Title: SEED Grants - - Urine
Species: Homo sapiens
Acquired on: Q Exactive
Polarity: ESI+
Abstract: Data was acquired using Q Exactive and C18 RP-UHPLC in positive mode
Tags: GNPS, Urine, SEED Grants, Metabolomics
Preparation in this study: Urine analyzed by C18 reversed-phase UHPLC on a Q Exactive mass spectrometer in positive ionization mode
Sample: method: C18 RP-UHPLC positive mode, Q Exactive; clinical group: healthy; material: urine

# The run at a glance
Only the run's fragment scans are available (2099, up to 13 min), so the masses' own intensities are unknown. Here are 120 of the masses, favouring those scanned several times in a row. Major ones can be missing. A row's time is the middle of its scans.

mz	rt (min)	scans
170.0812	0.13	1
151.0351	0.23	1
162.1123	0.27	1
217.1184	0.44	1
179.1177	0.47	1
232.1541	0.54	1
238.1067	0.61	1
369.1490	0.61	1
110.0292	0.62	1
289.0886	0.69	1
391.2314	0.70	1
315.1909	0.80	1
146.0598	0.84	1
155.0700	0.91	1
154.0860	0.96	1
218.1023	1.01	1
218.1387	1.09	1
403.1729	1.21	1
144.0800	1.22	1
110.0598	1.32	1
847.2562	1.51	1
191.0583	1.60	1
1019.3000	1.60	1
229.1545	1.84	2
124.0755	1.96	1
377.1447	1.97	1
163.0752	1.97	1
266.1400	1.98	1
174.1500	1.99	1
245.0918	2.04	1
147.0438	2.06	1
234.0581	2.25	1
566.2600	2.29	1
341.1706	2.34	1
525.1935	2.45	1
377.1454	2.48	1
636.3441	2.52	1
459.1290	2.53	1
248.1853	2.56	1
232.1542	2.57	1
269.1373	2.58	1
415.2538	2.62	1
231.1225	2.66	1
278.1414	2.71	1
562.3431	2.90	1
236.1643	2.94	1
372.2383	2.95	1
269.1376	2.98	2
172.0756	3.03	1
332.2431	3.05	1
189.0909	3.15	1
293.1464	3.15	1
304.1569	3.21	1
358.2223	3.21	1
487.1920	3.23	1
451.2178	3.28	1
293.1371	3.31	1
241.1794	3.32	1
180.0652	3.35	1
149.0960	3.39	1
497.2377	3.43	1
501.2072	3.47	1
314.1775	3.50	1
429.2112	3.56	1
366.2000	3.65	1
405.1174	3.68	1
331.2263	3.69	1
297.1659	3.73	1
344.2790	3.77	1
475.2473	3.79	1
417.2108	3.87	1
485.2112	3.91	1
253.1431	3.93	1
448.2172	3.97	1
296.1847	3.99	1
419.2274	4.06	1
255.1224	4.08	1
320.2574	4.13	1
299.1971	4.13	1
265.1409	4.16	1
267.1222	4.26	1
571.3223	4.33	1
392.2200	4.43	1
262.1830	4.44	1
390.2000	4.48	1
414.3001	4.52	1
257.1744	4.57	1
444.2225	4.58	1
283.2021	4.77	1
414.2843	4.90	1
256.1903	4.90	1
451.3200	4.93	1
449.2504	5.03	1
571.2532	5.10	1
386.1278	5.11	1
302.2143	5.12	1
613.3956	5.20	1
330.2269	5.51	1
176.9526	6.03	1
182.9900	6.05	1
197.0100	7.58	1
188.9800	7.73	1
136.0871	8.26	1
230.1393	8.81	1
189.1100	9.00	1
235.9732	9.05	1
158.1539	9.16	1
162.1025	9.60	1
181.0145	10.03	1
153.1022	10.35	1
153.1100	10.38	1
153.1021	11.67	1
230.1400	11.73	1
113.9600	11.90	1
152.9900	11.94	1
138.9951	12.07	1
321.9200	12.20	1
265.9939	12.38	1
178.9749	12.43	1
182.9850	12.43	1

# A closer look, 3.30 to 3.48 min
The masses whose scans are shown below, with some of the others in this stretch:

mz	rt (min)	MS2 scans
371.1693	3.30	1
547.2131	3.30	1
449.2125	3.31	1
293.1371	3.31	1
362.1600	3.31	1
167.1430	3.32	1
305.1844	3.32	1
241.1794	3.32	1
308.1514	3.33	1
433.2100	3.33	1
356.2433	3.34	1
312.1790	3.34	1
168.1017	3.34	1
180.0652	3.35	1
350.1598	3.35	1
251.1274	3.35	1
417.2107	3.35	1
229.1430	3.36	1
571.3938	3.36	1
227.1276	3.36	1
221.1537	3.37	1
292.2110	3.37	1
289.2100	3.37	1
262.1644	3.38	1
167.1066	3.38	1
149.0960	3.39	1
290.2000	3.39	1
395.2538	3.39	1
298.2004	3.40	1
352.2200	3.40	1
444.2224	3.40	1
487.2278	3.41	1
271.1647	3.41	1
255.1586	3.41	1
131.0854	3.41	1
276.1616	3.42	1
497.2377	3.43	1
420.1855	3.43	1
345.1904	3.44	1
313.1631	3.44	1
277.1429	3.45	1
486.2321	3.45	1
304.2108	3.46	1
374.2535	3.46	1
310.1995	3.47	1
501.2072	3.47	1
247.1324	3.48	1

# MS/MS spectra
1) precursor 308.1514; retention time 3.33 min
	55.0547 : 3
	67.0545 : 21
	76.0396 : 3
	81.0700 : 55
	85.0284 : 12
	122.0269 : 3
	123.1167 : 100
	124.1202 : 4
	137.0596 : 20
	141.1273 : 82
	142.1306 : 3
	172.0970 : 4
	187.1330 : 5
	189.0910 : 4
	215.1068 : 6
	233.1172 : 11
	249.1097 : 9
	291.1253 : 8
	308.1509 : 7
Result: Composition C13H26NO5S+; not identified further.
Peak formulas, by exact mass:
- m/z 67.0545 C5H7+
- m/z 81.0700 C6H9+
- m/z 85.0284 C4H5O2+
- m/z 123.1167 C9H15+
- m/z 137.0596 C8H9O2+
- m/z 141.1273 C9H17O+
- m/z 187.1330 C10H19O3+
- m/z 291.1253 C13H23O5S+ (NH3 lost)
- m/z 308.1509 C13H26NO5S+ precursor

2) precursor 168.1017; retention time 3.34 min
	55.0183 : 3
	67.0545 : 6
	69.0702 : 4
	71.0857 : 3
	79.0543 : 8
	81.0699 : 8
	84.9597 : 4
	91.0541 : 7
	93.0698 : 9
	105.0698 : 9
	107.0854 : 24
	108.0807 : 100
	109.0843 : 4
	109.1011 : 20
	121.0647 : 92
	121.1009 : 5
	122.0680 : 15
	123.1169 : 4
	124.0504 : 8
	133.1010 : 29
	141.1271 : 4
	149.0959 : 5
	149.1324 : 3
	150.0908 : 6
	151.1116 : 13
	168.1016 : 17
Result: Composition C9H14NO2+; not identified further.
Peak formulas, by exact mass:
- m/z 67.0545 C5H7+
- m/z 79.0543 C6H7+ (C3H7NO2 lost)
- m/z 81.0699 C6H9+ (C3H5NO2 lost)
- m/z 91.0541 C7H7+ (C2H7NO2 lost)
- m/z 93.0698 C7H9+ (C2H5NO2 lost)
- m/z 105.0698 C8H9+ (CH5NO2 lost)
- m/z 107.0854 C8H11+ (CH3NO2 lost)
- m/z 108.0807 C7H10N+ (C2H4O2 lost)
- m/z 109.1011 C8H13+ (CHNO2 lost)
- m/z 121.0647 C8H9O+ (CH5NO lost)
- m/z 150.0908 C9H12NO+ (H2O lost)
- m/z 168.1016 C9H14NO2+ precursor

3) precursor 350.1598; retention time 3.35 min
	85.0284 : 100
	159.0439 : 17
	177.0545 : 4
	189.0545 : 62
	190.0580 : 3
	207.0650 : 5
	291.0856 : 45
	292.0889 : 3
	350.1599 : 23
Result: Composition C18H24NO6+; not identified further.
Peak formulas, by exact mass:
- m/z 85.0284 C4H5O2+
- m/z 159.0439 C10H7O2+
- m/z 177.0545 C10H9O3+
- m/z 189.0545 C11H9O3+
- m/z 207.0650 C11H11O4+
- m/z 291.0856 C15H15O6+ (C3H9N lost)
- m/z 350.1599 C18H24NO6+ precursor

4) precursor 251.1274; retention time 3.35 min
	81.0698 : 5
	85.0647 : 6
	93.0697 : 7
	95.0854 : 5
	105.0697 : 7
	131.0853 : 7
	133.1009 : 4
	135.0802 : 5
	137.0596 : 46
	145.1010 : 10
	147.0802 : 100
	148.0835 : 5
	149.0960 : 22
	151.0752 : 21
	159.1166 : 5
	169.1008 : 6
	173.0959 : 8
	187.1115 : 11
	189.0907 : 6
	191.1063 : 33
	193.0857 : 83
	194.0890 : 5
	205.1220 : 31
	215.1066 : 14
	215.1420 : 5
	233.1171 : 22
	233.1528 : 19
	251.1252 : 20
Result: C14H19O4+; most likely C14H18O4 as [M+H]+. No structure assigned.
Peak formulas, by exact mass:
- m/z 81.0698 C6H9+
- m/z 85.0647 C5H9O+
- m/z 93.0697 C7H9+
- m/z 95.0854 C7H11+
- m/z 105.0697 C8H9+
- m/z 131.0853 C10H11+
- m/z 133.1009 C10H13+
- m/z 135.0802 C9H11O+
- m/z 137.0596 C8H9O2+
- m/z 145.1010 C11H13+
- m/z 147.0802 C10H11O+
- m/z 149.0960 C10H13O+
- m/z 151.0752 C9H11O2+
- m/z 159.1166 C12H15+ (C2H4O4 lost)
- m/z 169.1008 C13H13+
- m/z 173.0959 C12H13O+ (C2H6O3 lost)
- m/z 187.1115 C13H15O+ (CH2O2 + H2O lost)
- m/z 189.0907 C12H13O2+ (C2H6O2 lost)
- m/z 191.1063 C12H15O2+ (C2H4O2 lost)
- m/z 193.0857 C11H13O3+ (C3H6O lost)
- m/z 205.1220 C13H17O2+ (CH2O2 lost)
- m/z 215.1066 C14H15O2+ (2 H2O lost)
- m/z 233.1171 C14H17O3+ (H2O lost)
- m/z 251.1252 C14H19O4+ precursor

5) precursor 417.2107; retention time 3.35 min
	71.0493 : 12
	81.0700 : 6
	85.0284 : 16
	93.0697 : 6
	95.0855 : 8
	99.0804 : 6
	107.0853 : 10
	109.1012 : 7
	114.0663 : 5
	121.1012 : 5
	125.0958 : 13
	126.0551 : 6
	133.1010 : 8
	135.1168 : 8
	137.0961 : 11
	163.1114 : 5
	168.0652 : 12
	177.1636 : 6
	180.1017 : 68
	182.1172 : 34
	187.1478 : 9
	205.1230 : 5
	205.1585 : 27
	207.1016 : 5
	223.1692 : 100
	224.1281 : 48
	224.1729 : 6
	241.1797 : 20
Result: Composition C20H33O9+; not identified further. This scan alone may not settle the call.
Peak formulas, by exact mass:
- m/z 71.0493 C4H7O+
- m/z 81.0700 C6H9+
- m/z 85.0284 C4H5O2+
- m/z 93.0697 C7H9+
- m/z 95.0855 C7H11+
- m/z 99.0804 C6H11O+
- m/z 107.0853 C8H11+
- m/z 109.1012 C8H13+
- m/z 121.1012 C9H13+
- m/z 125.0958 C8H13O+
- m/z 133.1010 C10H13+
- m/z 135.1168 C10H15+
- m/z 137.0961 C9H13O+
- m/z 163.1114 C11H15O+
- m/z 177.1636 C13H21+
- m/z 187.1478 C14H19+
- m/z 205.1230 C13H17O2+
- m/z 205.1585 C14H21O+
- m/z 207.1016 C12H15O3+
- m/z 223.1692 C14H23O2+
- m/z 241.1797 C14H25O3+

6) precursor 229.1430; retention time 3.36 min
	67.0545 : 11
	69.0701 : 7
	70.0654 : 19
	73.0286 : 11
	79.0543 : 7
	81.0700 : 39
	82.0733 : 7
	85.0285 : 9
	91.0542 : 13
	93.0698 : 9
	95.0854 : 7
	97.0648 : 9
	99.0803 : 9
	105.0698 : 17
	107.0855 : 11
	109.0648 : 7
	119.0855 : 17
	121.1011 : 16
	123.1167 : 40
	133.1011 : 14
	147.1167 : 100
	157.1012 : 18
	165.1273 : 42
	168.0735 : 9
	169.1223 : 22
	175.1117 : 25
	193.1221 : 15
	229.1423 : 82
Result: Losses from the precursor: 2 H2O to 193.1221, 3 H2O to 175.1117, C2H4O2 to 169.1223, CH2O2 + H2O to 165.1273. Fragments with one fitting formula: 169.1223 C10H17O2+, 165.1273 C11H17O+, 123.1167 C9H15+, 121.1011 C9H13+, 109.0648 C7H9O+, 107.0855 C8H11+, 99.0803 C6H11O+, 97.0648 C6H9O+, 95.0854 C7H11+, 93.0698 C7H9+, 85.0285 C4H5O2+, 81.0700 C6H9+, 79.0543 C6H7+, 73.0286 C3H5O2+, 70.0654 C4H8N+, 69.0701 C5H9+, 67.0545 C5H7+. No confident formula. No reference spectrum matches.

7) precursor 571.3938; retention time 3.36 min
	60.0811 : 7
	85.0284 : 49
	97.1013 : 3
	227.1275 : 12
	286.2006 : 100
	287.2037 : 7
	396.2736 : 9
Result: Composition C30H55N2O8+; not identified further. Class: Fatty Acyls.
Peak formulas, by exact mass:
- m/z 60.0811 C3H10N+
- m/z 85.0284 C4H5O2+
- m/z 227.1275 C12H19O4+
- m/z 286.2006 C15H28NO4+
- m/z 396.2736 C22H38NO5+

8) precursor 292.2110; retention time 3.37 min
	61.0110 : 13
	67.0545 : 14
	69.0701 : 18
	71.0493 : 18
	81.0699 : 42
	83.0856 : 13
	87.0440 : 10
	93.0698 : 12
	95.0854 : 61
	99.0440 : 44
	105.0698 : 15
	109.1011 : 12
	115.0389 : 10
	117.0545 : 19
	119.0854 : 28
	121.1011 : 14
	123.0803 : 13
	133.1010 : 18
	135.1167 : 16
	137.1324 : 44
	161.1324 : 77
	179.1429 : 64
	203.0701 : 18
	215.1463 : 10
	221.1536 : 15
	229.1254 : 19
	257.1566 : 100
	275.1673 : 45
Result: Best ion formula, uncertain: C14H30NO5+. This scan alone may not settle the call.
Peak formulas, by exact mass:
- m/z 67.0545 C5H7+
- m/z 69.0701 C5H9+
- m/z 71.0493 C4H7O+
- m/z 81.0699 C6H9+
- m/z 83.0856 C6H11+
- m/z 87.0440 C4H7O2+
- m/z 93.0698 C7H9+
- m/z 95.0854 C7H11+
- m/z 99.0440 C5H7O2+
- m/z 105.0698 C8H9+
- m/z 109.1011 C8H13+
- m/z 115.0389 C5H7O3+
- m/z 117.0545 C5H9O3+
- m/z 119.0854 C9H11+
- m/z 121.1011 C9H13+
- m/z 123.0803 C8H11O+
- m/z 133.1010 C10H13+
- m/z 135.1167 C10H15+
- m/z 137.1324 C10H17+
- m/z 161.1324 C12H17+
- m/z 179.1429 C12H19O+
- m/z 221.1536 C14H21O2+

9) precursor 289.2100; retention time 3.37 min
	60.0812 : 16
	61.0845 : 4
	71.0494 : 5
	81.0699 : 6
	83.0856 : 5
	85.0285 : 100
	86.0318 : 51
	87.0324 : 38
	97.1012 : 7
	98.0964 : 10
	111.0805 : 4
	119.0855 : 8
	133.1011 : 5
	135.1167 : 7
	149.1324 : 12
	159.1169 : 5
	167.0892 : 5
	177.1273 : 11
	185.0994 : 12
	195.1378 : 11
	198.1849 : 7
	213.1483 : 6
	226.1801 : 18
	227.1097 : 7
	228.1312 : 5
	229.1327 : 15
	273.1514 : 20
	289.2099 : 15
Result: Fragments with one fitting formula: 85.0285 C4H5O2+, 83.0856 C6H11+, 81.0699 C6H9+, 60.0812 C3H10N+. No confident formula. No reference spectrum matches.

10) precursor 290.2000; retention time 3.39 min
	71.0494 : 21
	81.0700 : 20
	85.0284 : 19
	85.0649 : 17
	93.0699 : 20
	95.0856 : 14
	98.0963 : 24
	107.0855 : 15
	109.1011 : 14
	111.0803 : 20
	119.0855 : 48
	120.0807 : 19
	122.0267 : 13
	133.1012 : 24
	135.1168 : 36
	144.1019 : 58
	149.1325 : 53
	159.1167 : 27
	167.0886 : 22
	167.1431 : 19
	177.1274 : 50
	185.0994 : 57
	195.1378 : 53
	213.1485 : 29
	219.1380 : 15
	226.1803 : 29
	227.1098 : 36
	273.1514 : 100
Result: Fragments with one fitting formula: 167.1431 C11H19O+, 111.0803 C7H11O+, 109.1011 C8H13+, 98.0963 C6H12N+, 95.0856 C7H11+, 85.0649 C5H9O+, 85.0284 C4H5O2+, 81.0700 C6H9+, 71.0494 C4H7O+. No confident formula. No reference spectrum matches.

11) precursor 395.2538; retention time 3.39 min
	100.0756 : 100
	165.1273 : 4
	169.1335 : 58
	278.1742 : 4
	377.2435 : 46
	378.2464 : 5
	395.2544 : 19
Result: Best ion formula, uncertain: C21H35N2O5+.
Peak formulas, by exact mass:
- m/z 100.0756 C5H10NO+
- m/z 165.1273 C11H17O+
- m/z 169.1335 C9H17N2O+
- m/z 377.2435 C21H33N2O4+ (H2O lost)
- m/z 395.2544 C21H35N2O5+ precursor

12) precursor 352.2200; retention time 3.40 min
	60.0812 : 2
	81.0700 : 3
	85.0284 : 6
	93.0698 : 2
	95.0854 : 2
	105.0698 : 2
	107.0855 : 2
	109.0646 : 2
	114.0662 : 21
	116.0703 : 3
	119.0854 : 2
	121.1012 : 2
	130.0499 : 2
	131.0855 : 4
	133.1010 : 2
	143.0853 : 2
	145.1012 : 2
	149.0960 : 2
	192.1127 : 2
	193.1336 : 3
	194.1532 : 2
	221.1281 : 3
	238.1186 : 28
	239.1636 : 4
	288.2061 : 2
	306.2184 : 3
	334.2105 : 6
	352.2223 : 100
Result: Losses from the precursor: H2O to 334.2105. Fragments with one fitting formula: 149.0960 C10H13O+, 145.1012 C11H13+, 143.0853 C11H11+, 133.1010 C10H13+, 131.0855 C10H11+, 130.0499 C5H8NO3+, 121.1012 C9H13+, 119.0854 C9H11+, 116.0703 C5H10NO2+, 114.0662 C4H8N3O+, 107.0855 C8H11+, 105.0698 C8H9+, 95.0854 C7H11+, 93.0698 C7H9+, 85.0284 C4H5O2+, 81.0700 C6H9+, 60.0812 C3H10N+. Ranked ion formulas (unconfirmed): C16H31N3NaO4+, score 0.22. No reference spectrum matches.

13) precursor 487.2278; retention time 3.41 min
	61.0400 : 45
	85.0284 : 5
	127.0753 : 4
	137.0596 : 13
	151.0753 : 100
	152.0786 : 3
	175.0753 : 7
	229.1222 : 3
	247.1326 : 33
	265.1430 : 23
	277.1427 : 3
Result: Ranked ion formulas (unconfirmed): C22H35N2O10+, score 0.50. Under C22H35N2O10+: fragments: 265.1430 C15H21O4+, 247.1326 C15H19O3+, 175.0753 C11H11O2+, 151.0753 C9H11O2+, 137.0596 C8H9O2+, 85.0284 C4H5O2+. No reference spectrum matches.

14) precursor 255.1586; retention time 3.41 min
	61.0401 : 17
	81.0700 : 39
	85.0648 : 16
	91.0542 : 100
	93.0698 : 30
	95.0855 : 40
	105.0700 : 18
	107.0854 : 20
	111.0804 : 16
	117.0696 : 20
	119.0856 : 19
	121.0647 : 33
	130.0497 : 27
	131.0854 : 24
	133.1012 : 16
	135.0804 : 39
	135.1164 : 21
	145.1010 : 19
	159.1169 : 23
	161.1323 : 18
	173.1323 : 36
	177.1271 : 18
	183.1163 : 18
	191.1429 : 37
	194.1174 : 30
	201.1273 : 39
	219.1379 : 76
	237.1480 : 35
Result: Composition C14H23O4+; not identified further.
Peak formulas, by exact mass:
- m/z 81.0700 C6H9+
- m/z 85.0648 C5H9O+
- m/z 91.0542 C7H7+
- m/z 93.0698 C7H9+
- m/z 95.0855 C7H11+
- m/z 105.0700 C8H9+
- m/z 107.0854 C8H11+
- m/z 111.0804 C7H11O+
- m/z 117.0696 C9H9+
- m/z 119.0856 C9H11+
- m/z 121.0647 C8H9O+
- m/z 131.0854 C10H11+
- m/z 133.1012 C10H13+
- m/z 135.0804 C9H11O+
- m/z 135.1164 C10H15+
- m/z 145.1010 C11H13+
- m/z 159.1169 C12H15+
- m/z 161.1323 C12H17+ (C2H6O4 lost)
- m/z 173.1323 C13H17+
- m/z 177.1271 C12H17O+ (C2H6O3 lost)
- m/z 183.1163 C14H15+
- m/z 191.1429 C13H19O+ (CH2O2 + H2O lost)
- m/z 201.1273 C14H17O+ (3 H2O lost)
- m/z 219.1379 C14H19O2+ (2 H2O lost)
- m/z 237.1480 C14H21O3+ (H2O lost)

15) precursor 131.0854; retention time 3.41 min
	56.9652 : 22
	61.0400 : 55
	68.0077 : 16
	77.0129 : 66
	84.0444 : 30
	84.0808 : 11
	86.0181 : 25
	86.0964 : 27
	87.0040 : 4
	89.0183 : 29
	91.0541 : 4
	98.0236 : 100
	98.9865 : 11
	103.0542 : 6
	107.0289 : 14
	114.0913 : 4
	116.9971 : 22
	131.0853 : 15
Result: Fragments with one fitting formula: 103.0542 C8H7+. No confident formula. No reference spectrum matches.

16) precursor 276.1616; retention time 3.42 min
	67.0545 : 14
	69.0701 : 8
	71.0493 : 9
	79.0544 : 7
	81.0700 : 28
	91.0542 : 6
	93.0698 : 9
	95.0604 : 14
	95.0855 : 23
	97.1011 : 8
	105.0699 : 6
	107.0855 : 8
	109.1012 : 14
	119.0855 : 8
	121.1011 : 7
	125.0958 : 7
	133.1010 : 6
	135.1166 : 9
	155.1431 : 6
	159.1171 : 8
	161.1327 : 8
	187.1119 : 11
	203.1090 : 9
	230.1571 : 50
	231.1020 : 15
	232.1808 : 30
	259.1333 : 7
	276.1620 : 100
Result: Losses from the precursor: CH2O2 to 230.1571. Fragments with one fitting formula: 161.1327 C12H17+, 159.1171 C12H15+, 155.1431 C10H19O+, 109.1012 C8H13+, 97.1011 C7H13+, 95.0855 C7H11+, 81.0700 C6H9+, 79.0544 C6H7+, 71.0493 C4H7O+, 69.0701 C5H9+, 67.0545 C5H7+. No confident formula. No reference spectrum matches.

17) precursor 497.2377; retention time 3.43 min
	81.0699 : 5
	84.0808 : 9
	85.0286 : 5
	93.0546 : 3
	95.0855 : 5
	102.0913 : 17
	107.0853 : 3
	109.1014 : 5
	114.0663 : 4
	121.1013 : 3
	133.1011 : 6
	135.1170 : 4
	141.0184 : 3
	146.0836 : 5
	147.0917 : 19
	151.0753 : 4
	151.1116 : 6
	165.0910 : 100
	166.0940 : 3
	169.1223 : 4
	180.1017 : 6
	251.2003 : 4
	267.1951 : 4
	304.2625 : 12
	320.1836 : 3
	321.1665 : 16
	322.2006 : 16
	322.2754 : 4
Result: C25H37O10+; most likely C25H36O10 as [M+H]+. No structure assigned.
Peak formulas, by exact mass:
- m/z 81.0699 C6H9+
- m/z 85.0286 C4H5O2+
- m/z 95.0855 C7H11+
- m/z 109.1014 C8H13+
- m/z 133.1011 C10H13+
- m/z 151.0753 C9H11O2+
- m/z 151.1116 C10H15O+
- m/z 165.0910 C10H13O2+
- m/z 169.1223 C10H17O2+
- m/z 251.2003 C16H27O2+
- m/z 267.1951 C16H27O3+
Possible structures for C25H36O10 [M+H]+ (probability):
- 13% alpha-CMBHC glucuronide, Cc1c(C)c2c(c(C)c1OC1OC(C(=O)O)C(O)C(O)C1O)CCC(C)(CCCC(C)C(=O)O)O2
- 87% other

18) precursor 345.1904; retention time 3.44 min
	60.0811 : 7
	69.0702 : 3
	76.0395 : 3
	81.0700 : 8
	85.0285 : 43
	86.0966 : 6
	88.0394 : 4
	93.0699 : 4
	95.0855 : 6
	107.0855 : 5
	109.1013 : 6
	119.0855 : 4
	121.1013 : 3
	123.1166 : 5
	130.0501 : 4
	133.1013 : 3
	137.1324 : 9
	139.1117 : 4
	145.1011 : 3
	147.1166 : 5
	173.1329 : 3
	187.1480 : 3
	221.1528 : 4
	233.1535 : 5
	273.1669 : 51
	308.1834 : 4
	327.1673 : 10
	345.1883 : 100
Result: Fragments with one fitting formula: 173.1329 C13H17+, 147.1166 C11H15+, 145.1011 C11H13+, 139.1117 C9H15O+, 137.1324 C10H17+, 133.1013 C10H13+, 130.0501 C5H8NO3+, 123.1166 C9H15+, 121.1013 C9H13+, 119.0855 C9H11+, 109.1013 C8H13+, 107.0855 C8H11+, 95.0855 C7H11+, 93.0699 C7H9+, 88.0394 C3H6NO2+, 86.0966 C5H12N+, 85.0285 C4H5O2+, 81.0700 C6H9+, 76.0395 C2H6NO2+, 69.0702 C5H9+, 60.0811 C3H10N+. No confident formula. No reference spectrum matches.

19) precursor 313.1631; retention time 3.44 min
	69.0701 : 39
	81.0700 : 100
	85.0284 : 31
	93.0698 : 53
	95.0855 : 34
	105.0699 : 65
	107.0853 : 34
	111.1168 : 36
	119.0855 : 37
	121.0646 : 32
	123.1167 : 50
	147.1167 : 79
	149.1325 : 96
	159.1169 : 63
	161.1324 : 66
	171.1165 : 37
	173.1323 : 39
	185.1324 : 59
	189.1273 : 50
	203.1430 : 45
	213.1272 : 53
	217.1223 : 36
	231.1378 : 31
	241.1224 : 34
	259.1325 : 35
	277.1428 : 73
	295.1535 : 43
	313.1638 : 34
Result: Losses from the precursor: H2O to 295.1535, 2 H2O to 277.1428, 3 H2O to 259.1325. Fragments with one fitting formula: 173.1323 C13H17+, 171.1165 C13H15+, 161.1324 C12H17+, 159.1169 C12H15+, 149.1325 C11H17+, 147.1167 C11H15+, 123.1167 C9H15+, 121.0646 C8H9O+, 119.0855 C9H11+, 111.1168 C8H15+, 107.0853 C8H11+, 105.0699 C8H9+, 95.0855 C7H11+, 93.0698 C7H9+, 85.0284 C4H5O2+, 81.0700 C6H9+, 69.0701 C5H9+. No confident formula. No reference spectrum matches.

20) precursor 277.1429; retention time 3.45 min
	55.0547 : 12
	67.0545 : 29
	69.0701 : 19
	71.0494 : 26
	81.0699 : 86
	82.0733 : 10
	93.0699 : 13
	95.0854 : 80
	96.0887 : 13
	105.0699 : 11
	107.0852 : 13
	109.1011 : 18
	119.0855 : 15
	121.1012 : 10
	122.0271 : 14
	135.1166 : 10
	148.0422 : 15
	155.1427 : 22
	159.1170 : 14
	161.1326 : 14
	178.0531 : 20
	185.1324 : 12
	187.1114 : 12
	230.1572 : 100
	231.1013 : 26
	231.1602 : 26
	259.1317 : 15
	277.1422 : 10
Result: Composition C16H21O4+; not identified further.
Peak formulas, by exact mass:
- m/z 55.0547 C4H7+
- m/z 67.0545 C5H7+
- m/z 69.0701 C5H9+
- m/z 71.0494 C4H7O+
- m/z 81.0699 C6H9+
- m/z 93.0699 C7H9+
- m/z 95.0854 C7H11+
- m/z 105.0699 C8H9+
- m/z 107.0852 C8H11+
- m/z 109.1011 C8H13+
- m/z 119.0855 C9H11+
- m/z 121.1012 C9H13+
- m/z 135.1166 C10H15+
- m/z 159.1170 C12H15+
- m/z 161.1326 C12H17+
- m/z 185.1324 C14H17+ (C2H4O4 lost)
- m/z 187.1114 C13H15O+ (C3H6O3 lost)
- m/z 231.1013 C14H15O3+ (C2H6O lost)
- m/z 259.1317 C16H19O3+ (H2O lost)
- m/z 277.1422 C16H21O4+ precursor

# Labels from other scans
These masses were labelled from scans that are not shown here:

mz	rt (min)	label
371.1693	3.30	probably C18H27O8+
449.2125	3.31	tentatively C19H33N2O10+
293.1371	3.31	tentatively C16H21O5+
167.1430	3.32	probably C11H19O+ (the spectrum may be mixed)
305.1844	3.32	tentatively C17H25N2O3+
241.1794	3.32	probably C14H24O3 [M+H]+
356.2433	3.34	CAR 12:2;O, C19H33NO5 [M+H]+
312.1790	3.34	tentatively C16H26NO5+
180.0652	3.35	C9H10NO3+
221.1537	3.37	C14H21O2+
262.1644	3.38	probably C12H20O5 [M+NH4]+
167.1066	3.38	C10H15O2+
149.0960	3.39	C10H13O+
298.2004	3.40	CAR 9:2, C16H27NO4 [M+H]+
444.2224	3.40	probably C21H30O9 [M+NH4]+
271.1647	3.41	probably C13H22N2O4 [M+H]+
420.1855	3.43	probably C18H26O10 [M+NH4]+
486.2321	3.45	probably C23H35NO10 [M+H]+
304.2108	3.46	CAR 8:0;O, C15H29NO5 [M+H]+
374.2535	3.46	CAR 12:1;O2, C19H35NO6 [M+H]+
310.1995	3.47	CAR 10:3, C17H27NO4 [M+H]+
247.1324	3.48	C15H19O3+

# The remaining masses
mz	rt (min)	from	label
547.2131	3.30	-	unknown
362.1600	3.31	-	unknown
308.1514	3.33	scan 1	C13H26NO5S+
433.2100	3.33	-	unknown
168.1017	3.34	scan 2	C9H14NO2+
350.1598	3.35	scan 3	C18H24NO6+
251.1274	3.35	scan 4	probably C14H18O4 [M+H]+
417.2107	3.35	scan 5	probably C20H33O9+
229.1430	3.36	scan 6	unknown
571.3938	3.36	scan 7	C30H55N2O8+
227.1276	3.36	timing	probably [M+H-H2O]+ of the molecule that gives 262.1644 (C12H20O5)
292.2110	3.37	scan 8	tentatively C14H30NO5+
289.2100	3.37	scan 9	unknown
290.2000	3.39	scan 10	unknown
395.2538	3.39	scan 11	tentatively C21H35N2O5+
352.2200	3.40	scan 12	unknown
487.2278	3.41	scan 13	unknown
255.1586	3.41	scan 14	C14H23O4+
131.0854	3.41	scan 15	unknown
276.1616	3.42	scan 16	unknown
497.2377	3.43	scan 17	probably C25H36O10 [M+H]+
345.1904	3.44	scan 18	unknown
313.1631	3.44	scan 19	unknown
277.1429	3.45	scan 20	C16H21O4+
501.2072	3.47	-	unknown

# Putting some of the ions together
- At 3.38 min, 2 masses probably come from one molecule, C12H20O5: 262.1644 [M+NH4]+ and 227.1276 [M+H-H2O]+.